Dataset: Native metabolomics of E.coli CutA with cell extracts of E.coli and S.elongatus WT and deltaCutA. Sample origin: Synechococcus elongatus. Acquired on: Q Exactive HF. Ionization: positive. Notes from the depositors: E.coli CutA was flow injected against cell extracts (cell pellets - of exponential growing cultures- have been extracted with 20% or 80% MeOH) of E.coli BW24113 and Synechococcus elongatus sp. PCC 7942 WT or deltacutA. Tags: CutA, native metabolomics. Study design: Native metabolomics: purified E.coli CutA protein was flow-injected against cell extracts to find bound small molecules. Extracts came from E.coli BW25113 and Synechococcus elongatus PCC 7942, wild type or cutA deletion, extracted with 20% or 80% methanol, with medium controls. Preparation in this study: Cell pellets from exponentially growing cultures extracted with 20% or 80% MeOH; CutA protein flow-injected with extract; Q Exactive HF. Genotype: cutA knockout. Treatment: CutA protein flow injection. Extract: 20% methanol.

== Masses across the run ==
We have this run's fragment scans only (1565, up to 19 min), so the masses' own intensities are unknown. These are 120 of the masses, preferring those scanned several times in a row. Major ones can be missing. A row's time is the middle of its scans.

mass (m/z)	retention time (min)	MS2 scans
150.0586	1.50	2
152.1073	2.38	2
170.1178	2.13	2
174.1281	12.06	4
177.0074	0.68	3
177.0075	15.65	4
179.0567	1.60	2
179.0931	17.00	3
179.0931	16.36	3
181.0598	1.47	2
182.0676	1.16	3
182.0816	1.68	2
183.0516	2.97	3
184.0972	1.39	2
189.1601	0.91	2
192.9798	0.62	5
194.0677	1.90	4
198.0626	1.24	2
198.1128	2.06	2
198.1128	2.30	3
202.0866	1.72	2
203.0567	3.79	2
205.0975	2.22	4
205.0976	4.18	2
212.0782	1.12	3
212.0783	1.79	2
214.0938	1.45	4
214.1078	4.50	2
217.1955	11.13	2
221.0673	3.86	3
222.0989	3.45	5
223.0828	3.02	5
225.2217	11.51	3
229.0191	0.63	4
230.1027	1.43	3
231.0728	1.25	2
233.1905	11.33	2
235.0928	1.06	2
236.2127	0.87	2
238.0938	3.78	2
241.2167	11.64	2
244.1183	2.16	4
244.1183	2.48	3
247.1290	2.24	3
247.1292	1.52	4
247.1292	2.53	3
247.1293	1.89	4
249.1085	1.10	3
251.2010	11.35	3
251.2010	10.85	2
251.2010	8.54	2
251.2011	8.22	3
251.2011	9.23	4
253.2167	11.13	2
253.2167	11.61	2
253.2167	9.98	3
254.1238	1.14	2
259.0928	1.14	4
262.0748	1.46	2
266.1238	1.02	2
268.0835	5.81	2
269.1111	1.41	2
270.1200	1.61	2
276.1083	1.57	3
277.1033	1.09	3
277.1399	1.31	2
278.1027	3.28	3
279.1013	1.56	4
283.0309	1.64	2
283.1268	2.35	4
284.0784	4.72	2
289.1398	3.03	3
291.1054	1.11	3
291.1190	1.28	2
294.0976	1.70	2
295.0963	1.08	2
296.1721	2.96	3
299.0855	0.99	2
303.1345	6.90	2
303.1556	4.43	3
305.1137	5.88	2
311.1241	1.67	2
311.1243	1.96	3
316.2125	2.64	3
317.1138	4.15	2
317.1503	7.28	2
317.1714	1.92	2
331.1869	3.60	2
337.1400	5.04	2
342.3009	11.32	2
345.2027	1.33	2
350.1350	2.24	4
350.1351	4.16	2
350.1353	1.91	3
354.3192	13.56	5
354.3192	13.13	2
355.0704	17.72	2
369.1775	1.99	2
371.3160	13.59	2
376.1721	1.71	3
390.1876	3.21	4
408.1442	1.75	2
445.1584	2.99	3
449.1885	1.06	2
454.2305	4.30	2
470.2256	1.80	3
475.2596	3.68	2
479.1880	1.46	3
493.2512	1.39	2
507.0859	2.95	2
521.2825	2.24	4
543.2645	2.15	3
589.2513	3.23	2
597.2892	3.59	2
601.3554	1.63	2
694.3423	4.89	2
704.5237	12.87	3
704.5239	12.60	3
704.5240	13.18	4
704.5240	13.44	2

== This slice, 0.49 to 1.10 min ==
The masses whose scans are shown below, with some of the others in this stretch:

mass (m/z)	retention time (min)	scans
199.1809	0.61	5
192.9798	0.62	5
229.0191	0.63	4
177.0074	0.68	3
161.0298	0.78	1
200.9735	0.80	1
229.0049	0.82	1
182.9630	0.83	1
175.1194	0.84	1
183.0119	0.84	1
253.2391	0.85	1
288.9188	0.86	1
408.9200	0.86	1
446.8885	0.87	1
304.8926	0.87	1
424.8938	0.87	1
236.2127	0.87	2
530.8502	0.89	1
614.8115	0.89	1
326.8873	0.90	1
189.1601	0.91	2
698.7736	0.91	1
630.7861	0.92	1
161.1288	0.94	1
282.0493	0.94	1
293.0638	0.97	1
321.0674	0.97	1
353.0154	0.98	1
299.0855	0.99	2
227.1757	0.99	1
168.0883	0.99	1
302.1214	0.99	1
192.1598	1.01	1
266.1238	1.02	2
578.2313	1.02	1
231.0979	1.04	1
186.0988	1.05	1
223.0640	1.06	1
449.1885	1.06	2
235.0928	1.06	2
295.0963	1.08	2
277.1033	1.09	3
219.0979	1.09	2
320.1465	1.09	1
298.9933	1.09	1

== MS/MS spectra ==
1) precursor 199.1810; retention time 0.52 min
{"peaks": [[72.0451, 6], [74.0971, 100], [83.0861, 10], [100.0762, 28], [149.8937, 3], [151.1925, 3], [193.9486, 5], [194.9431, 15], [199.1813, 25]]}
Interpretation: Fragments: 100.0762 C5H10NO+, 83.0861 C6H11+, 74.0971 C4H12N+, 72.0451 C3H6NO+. C11H23N2O+; most likely C11H22N2O as [M+H]+. No structure assigned. Confidence 0.94. Likely class: Organic carbonic acids and derivatives.
Ranked candidates for C11H22N2O [M+H]+:
3-cyclohexyl-1,1-diethylurea, CCN(CC)C(=O)NC1CCCCC1 (20%)
not listed (80%)

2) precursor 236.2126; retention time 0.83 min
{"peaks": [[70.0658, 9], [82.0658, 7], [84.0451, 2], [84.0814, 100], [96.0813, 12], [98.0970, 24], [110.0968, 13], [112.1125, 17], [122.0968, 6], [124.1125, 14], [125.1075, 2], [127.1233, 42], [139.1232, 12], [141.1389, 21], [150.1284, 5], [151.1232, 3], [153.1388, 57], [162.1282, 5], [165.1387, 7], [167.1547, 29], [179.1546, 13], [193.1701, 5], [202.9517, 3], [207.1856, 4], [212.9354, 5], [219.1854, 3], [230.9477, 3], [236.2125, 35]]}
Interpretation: Fragment formulas: 153.1388 C9H17N2+, 127.1233 C7H15N2+, 84.0814 C5H10N+. The ion is C14H26N3+. Confidence 1.00.

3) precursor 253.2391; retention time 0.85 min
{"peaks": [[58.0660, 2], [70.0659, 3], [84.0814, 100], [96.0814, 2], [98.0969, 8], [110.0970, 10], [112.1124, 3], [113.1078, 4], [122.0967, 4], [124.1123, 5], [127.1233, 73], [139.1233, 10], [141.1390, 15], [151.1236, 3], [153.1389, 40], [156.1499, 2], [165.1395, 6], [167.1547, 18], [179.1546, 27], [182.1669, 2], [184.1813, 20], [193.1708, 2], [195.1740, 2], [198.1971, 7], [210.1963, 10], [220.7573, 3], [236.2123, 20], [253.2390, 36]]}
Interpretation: Assigned ions: 153.1389 C9H17N2+, 127.1233 C7H15N2+, 84.0814 C5H10N+. The ion is C14H29N4+. Confidence 1.00.

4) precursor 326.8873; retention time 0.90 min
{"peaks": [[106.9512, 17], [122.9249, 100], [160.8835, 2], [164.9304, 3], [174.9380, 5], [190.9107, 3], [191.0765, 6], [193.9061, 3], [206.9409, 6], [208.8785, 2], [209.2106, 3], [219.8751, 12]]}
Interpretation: Reads as inorganic or metal-containing ion. Confidence 0.80.

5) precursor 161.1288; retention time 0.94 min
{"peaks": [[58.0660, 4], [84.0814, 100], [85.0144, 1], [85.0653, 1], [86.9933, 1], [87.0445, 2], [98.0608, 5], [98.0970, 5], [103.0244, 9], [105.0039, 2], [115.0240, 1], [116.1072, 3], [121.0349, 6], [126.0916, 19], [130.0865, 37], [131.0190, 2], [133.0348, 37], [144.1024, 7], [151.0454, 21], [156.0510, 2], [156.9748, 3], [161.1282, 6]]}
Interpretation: Assigned product ions: 144.1024 C7H14NO2+, 130.0865 C6H12NO2+, 126.0916 C7H12NO+, 98.0970 C6H12N+, 98.0608 C5H8NO+, 84.0814 C5H10N+. The ion is C7H17N2O2+. Confidence 0.99. Likely class: Carboxylic acids and derivatives.

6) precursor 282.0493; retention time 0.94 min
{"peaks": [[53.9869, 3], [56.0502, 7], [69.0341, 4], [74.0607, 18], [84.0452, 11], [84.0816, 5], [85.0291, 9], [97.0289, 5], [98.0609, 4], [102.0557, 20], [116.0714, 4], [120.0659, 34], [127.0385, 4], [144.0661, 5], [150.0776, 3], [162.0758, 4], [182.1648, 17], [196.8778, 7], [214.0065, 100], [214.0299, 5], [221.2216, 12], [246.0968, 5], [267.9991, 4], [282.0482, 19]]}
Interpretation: Low-mass fragments fit 120.0659 C4H10NO3+, 102.0557 C4H8NO2+, 85.0291 C4H5O2+. Formula: undetermined. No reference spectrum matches.

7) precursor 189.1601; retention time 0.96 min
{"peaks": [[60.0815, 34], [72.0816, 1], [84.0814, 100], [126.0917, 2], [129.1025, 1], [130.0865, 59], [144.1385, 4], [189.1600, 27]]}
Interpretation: Fragments: 130.0865 C6H12NO2+, 84.0814 C5H10N+, 60.0815 C3H10N+. The ion is C9H21N2O2+. Confidence 1.00. Likely class: Carboxylic acids and derivatives.

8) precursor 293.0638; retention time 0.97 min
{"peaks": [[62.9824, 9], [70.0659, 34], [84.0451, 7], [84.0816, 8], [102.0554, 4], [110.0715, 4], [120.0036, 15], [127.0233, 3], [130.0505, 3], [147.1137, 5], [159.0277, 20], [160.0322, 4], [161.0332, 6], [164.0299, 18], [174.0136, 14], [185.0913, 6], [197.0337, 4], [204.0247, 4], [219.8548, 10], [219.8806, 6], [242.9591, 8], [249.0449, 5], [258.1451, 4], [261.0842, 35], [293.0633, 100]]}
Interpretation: Low-mass fragments fit 130.0505 C5H8NO3+, 110.0715 C5H8N3+, 102.0554 C4H8NO2+. Formula: undetermined. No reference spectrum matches.

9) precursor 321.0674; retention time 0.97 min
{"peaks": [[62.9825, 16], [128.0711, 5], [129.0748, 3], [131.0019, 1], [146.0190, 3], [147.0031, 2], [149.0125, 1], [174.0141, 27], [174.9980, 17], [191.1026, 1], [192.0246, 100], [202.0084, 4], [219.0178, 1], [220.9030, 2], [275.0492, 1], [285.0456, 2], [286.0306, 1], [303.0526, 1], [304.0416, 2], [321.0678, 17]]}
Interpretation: Neutral losses: C5H7NO3 to 192.0246. Low-mass fragments fit 128.0711 C6H10NO2+. Tentative formulas, best first: C12H18ClN2O4S+ 0.14. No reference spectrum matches.

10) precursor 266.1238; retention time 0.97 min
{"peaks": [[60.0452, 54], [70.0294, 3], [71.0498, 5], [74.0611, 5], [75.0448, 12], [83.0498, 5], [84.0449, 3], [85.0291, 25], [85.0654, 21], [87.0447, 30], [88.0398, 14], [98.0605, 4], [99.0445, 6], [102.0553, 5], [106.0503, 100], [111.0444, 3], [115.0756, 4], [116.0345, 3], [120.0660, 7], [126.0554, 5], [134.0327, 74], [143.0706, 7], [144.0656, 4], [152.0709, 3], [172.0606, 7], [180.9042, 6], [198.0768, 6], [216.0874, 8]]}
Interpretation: Fragments: 106.0503 C3H8NO3+, 87.0447 C4H7O2+, 60.0452 C2H6NO+. C10H20NO7+; most likely C10H19NO7 as [M+H]+. No structure assigned. Confidence 0.96.

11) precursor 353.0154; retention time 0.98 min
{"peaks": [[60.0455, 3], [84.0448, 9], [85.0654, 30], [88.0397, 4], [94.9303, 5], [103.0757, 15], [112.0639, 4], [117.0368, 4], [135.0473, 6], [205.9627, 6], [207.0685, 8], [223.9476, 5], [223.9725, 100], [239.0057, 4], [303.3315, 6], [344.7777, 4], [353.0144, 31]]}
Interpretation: Neutral losses: C5H7NO3 to 223.9725. Low-mass fragments fit 103.0757 C5H11O2+, 85.0654 C5H9O+, 84.0448 C4H6NO+. Formula: undetermined. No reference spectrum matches.

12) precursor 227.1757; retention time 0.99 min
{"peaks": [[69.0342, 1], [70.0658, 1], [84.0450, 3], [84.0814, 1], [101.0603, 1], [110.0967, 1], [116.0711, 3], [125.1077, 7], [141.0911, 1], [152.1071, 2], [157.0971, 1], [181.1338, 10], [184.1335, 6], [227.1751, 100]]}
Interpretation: Assigned product ions: 184.1335 C10H18NO2+, 181.1338 C10H17N2O+, 125.1077 C7H13N2+. The ion is C12H23N2O2+. Confidence 0.97.

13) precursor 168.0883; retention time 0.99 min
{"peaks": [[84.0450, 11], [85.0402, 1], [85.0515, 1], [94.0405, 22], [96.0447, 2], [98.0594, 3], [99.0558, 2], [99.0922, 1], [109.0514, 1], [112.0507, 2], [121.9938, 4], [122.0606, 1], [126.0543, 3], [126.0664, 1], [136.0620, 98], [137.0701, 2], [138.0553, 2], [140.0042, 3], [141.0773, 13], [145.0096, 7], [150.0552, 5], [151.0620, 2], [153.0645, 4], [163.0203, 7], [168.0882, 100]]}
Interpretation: Assigned ions: 136.0620 C5H6N5+, 94.0405 C4H4N3+. C6H10N5O+; most likely C6H9N5O as [M+H]+. No structure assigned. Confidence 0.96.
Ranked candidates for C6H9N5O [M+H]+:
6-methoxy-5,7-dihydro-4H-purin-2-amine, COC1=NC(N)=NC2N=CNC12 (23%)
4-methoxy-8-methylidene-1H-1,3,5,7-tetrazocin-2-amine, C=C1N=CN=C(OC)N=C(N)N1 (7%)
6-methoxy-1,4-dihydropyrrolo[2,3-d]imidazole-2,5-diamine, COc1c(N)[nH]c2nc(N)[nH]c12 (3%)
not listed (67%)

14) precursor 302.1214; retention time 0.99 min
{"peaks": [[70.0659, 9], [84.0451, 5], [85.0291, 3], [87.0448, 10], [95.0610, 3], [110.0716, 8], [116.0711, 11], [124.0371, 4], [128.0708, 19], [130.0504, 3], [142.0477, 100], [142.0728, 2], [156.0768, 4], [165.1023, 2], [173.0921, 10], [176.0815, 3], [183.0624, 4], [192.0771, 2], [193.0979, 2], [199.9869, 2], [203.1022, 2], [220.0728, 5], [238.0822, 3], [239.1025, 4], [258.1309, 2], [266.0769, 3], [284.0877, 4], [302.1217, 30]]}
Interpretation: C11H21NNaO7+; most likely C11H21NO7 as [M+Na]+. No structure assigned. This ion alone may not settle the call. Confidence 0.84.

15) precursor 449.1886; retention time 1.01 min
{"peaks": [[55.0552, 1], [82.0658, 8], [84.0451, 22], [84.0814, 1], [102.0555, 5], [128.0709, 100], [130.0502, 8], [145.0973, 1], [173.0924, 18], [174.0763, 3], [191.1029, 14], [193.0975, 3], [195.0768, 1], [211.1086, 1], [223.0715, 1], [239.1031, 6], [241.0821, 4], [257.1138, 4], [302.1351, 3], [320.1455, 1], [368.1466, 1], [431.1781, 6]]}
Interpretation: Fragments: 128.0709 C6H10NO2+, 84.0451 C4H6NO+. C17H29N4O10+; most likely C17H28N4O10 as [M+H]+. No structure assigned. Confidence 1.00.
Ranked candidates for C17H28N4O10 [M+H]+:
NC(CCCC(NC(=O)CCC(NC(=O)C(N)CCC(=O)O)C(=O)O)C(=O)O)C(=O)O (in silico) (11%)
NC(CCCC(NC(=O)CCC(NC(=O)CCC(N)C(=O)O)C(=O)O)C(=O)O)C(=O)O (in silico) (7%)
not listed (82%)

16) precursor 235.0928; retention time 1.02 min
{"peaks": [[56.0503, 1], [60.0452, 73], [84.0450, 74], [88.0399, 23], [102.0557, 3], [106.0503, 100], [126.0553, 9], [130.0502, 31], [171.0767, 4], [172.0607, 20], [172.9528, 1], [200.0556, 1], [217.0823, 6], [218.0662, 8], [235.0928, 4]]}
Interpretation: Neutral losses: C5H7NO3 to 106.0503. Peaks explained: 106.0503 C3H8NO3+, 84.0450 C4H6NO+, 60.0452 C2H6NO+. Likely NC(CCC(=O)NC(CO)C(=O)O)C(=O)O (C8H14N2O6, [M+H]+). Confidence 0.77. Likely class: Carboxylic acids and derivatives.
Ranked candidates for C8H14N2O6 [M+H]+:
NC(CCC(=O)NC(CO)C(=O)O)C(=O)O (77%)
not listed (23%)

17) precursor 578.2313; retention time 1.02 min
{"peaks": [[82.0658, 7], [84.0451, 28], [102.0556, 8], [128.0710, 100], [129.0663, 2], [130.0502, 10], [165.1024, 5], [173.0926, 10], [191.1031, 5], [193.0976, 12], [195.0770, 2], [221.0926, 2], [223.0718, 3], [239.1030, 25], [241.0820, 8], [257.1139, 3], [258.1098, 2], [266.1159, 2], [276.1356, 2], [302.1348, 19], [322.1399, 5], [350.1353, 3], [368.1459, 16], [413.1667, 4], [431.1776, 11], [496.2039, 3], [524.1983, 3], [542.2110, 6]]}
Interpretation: Peaks explained: 239.1030 C11H15N2O4+, 128.0710 C6H10NO2+, 84.0451 C4H6NO+. C22H36N5O13+; most likely C22H35N5O13 as [M+H]+. No structure assigned. Confidence 0.97.
Ranked candidates for C22H35N5O13 [M+H]+:
NC(CCC(=O)NC(CCCC(NC(=O)CCC(NC(=O)CCC(N)C(=O)O)C(=O)O)C(=O)O)C(=O)O)C(=O)O (in silico) (11%)
NC(CCCC(NC(=O)CCC(NC(=O)CCC(NC(=O)CCC(N)C(=O)O)C(=O)O)C(=O)O)C(=O)O)C(=O)O (in silico) (5%)
not listed (84%)

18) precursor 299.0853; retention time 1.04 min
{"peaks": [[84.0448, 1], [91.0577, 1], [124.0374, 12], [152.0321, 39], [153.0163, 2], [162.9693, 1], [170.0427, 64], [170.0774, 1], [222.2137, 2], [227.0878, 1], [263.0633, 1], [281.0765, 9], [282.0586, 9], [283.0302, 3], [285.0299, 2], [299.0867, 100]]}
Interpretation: Neutral losses: NH3 to 282.0586, C5H7NO3 to 170.0427. Assigned product ions: 170.0427 C5H9NNaO4+, 152.0321 C5H7NNaO3+. [M+Na]+ of C10H16N2O7; best candidate, uncertain: .gamma.-Glutamyl-L-glutamic Acid, NC(CCC(=O)NC(CCC(=O)O)C(=O)O)C(=O)O. Confidence 0.68. Likely class: Carboxylic acids and derivatives.
Ranked candidates for C10H16N2O7 [M+Na]+:
.gamma.-Glutamyl-L-glutamic Acid, NC(CCC(=O)NC(CCC(=O)O)C(=O)O)C(=O)O (68%)
Glu-glu, NC(CCC(=O)O)C(=O)NC(CCC(=O)O)C(=O)O (23%)
not listed (9%)

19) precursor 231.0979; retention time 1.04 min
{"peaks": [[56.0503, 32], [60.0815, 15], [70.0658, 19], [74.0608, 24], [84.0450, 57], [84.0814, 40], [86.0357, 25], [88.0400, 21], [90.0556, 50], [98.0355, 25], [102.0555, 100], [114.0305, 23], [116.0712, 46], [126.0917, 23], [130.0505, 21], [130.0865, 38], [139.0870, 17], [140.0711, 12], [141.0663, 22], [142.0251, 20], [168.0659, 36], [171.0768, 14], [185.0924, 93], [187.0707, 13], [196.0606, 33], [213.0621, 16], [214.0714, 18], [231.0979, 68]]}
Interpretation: Fragment formulas: 185.0924 C8H13N2O3+, 116.0712 C5H10NO2+, 102.0555 C4H8NO2+, 90.0556 C3H8NO2+, 84.0814 C5H10N+, 84.0450 C4H6NO+. The ion is C9H15N2O5+. Confidence 0.99.

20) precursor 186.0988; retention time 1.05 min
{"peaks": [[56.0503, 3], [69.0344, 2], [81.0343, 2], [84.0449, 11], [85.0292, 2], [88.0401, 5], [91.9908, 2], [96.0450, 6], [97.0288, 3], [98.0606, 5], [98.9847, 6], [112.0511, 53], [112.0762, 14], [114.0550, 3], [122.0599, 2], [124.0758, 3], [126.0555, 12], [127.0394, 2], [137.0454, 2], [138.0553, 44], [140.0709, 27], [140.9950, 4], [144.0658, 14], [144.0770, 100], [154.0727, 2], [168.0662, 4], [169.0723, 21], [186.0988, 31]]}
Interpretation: Neutral losses: NH3 to 169.0723. Fragment formulas: 169.0723 C6H9N4O2+, 144.0770 C5H10N3O2+, 112.0511 C4H6N3O+, 84.0449 C4H6NO+. C6H12N5O2+; most likely C6H11N5O2 as [M+H]+. No structure assigned. Confidence 0.83.

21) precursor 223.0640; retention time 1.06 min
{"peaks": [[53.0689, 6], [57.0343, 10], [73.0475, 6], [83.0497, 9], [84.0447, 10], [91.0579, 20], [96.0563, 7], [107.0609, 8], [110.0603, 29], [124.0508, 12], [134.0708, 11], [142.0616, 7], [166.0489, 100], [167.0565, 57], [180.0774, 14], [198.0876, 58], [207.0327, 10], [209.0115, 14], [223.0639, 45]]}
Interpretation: Low-mass fragments fit 124.0508 C5H6N3O+, 110.0603 C6H8NO+, 107.0609 C6H7N2+, 84.0447 C4H6NO+, 83.0497 C5H7O+. Formula: undetermined. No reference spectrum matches.

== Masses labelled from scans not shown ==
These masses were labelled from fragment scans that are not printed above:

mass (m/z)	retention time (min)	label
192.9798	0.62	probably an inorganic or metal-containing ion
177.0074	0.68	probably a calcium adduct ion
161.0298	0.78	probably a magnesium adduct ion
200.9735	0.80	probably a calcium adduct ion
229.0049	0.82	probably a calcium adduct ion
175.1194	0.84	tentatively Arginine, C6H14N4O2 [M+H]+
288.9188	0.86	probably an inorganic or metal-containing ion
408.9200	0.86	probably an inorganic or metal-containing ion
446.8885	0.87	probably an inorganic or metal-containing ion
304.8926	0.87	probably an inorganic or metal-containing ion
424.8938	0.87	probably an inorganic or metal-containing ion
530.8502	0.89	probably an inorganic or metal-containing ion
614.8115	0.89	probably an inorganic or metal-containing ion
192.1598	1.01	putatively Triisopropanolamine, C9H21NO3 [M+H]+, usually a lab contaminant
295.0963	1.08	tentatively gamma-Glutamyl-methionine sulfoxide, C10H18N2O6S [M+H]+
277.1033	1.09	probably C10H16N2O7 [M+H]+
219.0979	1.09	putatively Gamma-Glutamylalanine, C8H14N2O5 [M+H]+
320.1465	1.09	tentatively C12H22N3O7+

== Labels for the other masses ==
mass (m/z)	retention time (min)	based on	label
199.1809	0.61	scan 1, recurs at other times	probably C11H22N2O [M+H]+ (perhaps background, or a peak's tail)
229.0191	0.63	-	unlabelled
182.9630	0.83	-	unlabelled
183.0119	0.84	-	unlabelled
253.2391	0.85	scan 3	C14H29N4+
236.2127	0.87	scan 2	C14H26N3+
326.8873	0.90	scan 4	probably an inorganic or metal-containing ion
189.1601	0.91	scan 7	C9H21N2O2+
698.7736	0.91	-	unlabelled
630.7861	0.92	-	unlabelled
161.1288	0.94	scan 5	C7H17N2O2+
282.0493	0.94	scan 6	unlabelled
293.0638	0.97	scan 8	unlabelled
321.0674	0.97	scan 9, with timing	probably [M+2Na-H]+ of the molecule that gives 299.0855 (tentatively .gamma.-Glutamyl-L-glutamic Acid)
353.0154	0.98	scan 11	unlabelled
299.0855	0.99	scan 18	tentatively .gamma.-Glutamyl-L-glutamic Acid, C10H16N2O7 [M+Na]+
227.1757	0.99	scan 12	C12H23N2O2+
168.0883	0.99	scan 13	probably C6H9N5O [M+H]+
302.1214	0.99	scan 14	probably C11H21NO7 [M+Na]+
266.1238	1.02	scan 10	probably C10H19NO7 [M+H]+
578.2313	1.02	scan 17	probably C22H35N5O13 [M+H]+
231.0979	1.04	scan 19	C9H15N2O5+
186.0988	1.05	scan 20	probably C6H11N5O2 [M+H]+
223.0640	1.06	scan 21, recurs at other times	unlabelled (perhaps background, or a peak's tail)
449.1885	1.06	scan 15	probably C17H28N4O10 [M+H]+
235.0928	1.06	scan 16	likely NC(CCC(=O)NC(CO)C(=O)O)C(=O)O, C8H14N2O6 [M+H]+
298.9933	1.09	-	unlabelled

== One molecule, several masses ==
- At 0.99 min, 2 masses probably come from one molecule, tentatively .gamma.-Glutamyl-L-glutamic Acid (C10H16N2O7): 299.0855 [M+Na]+ and 321.0674 [M+2Na-H]+.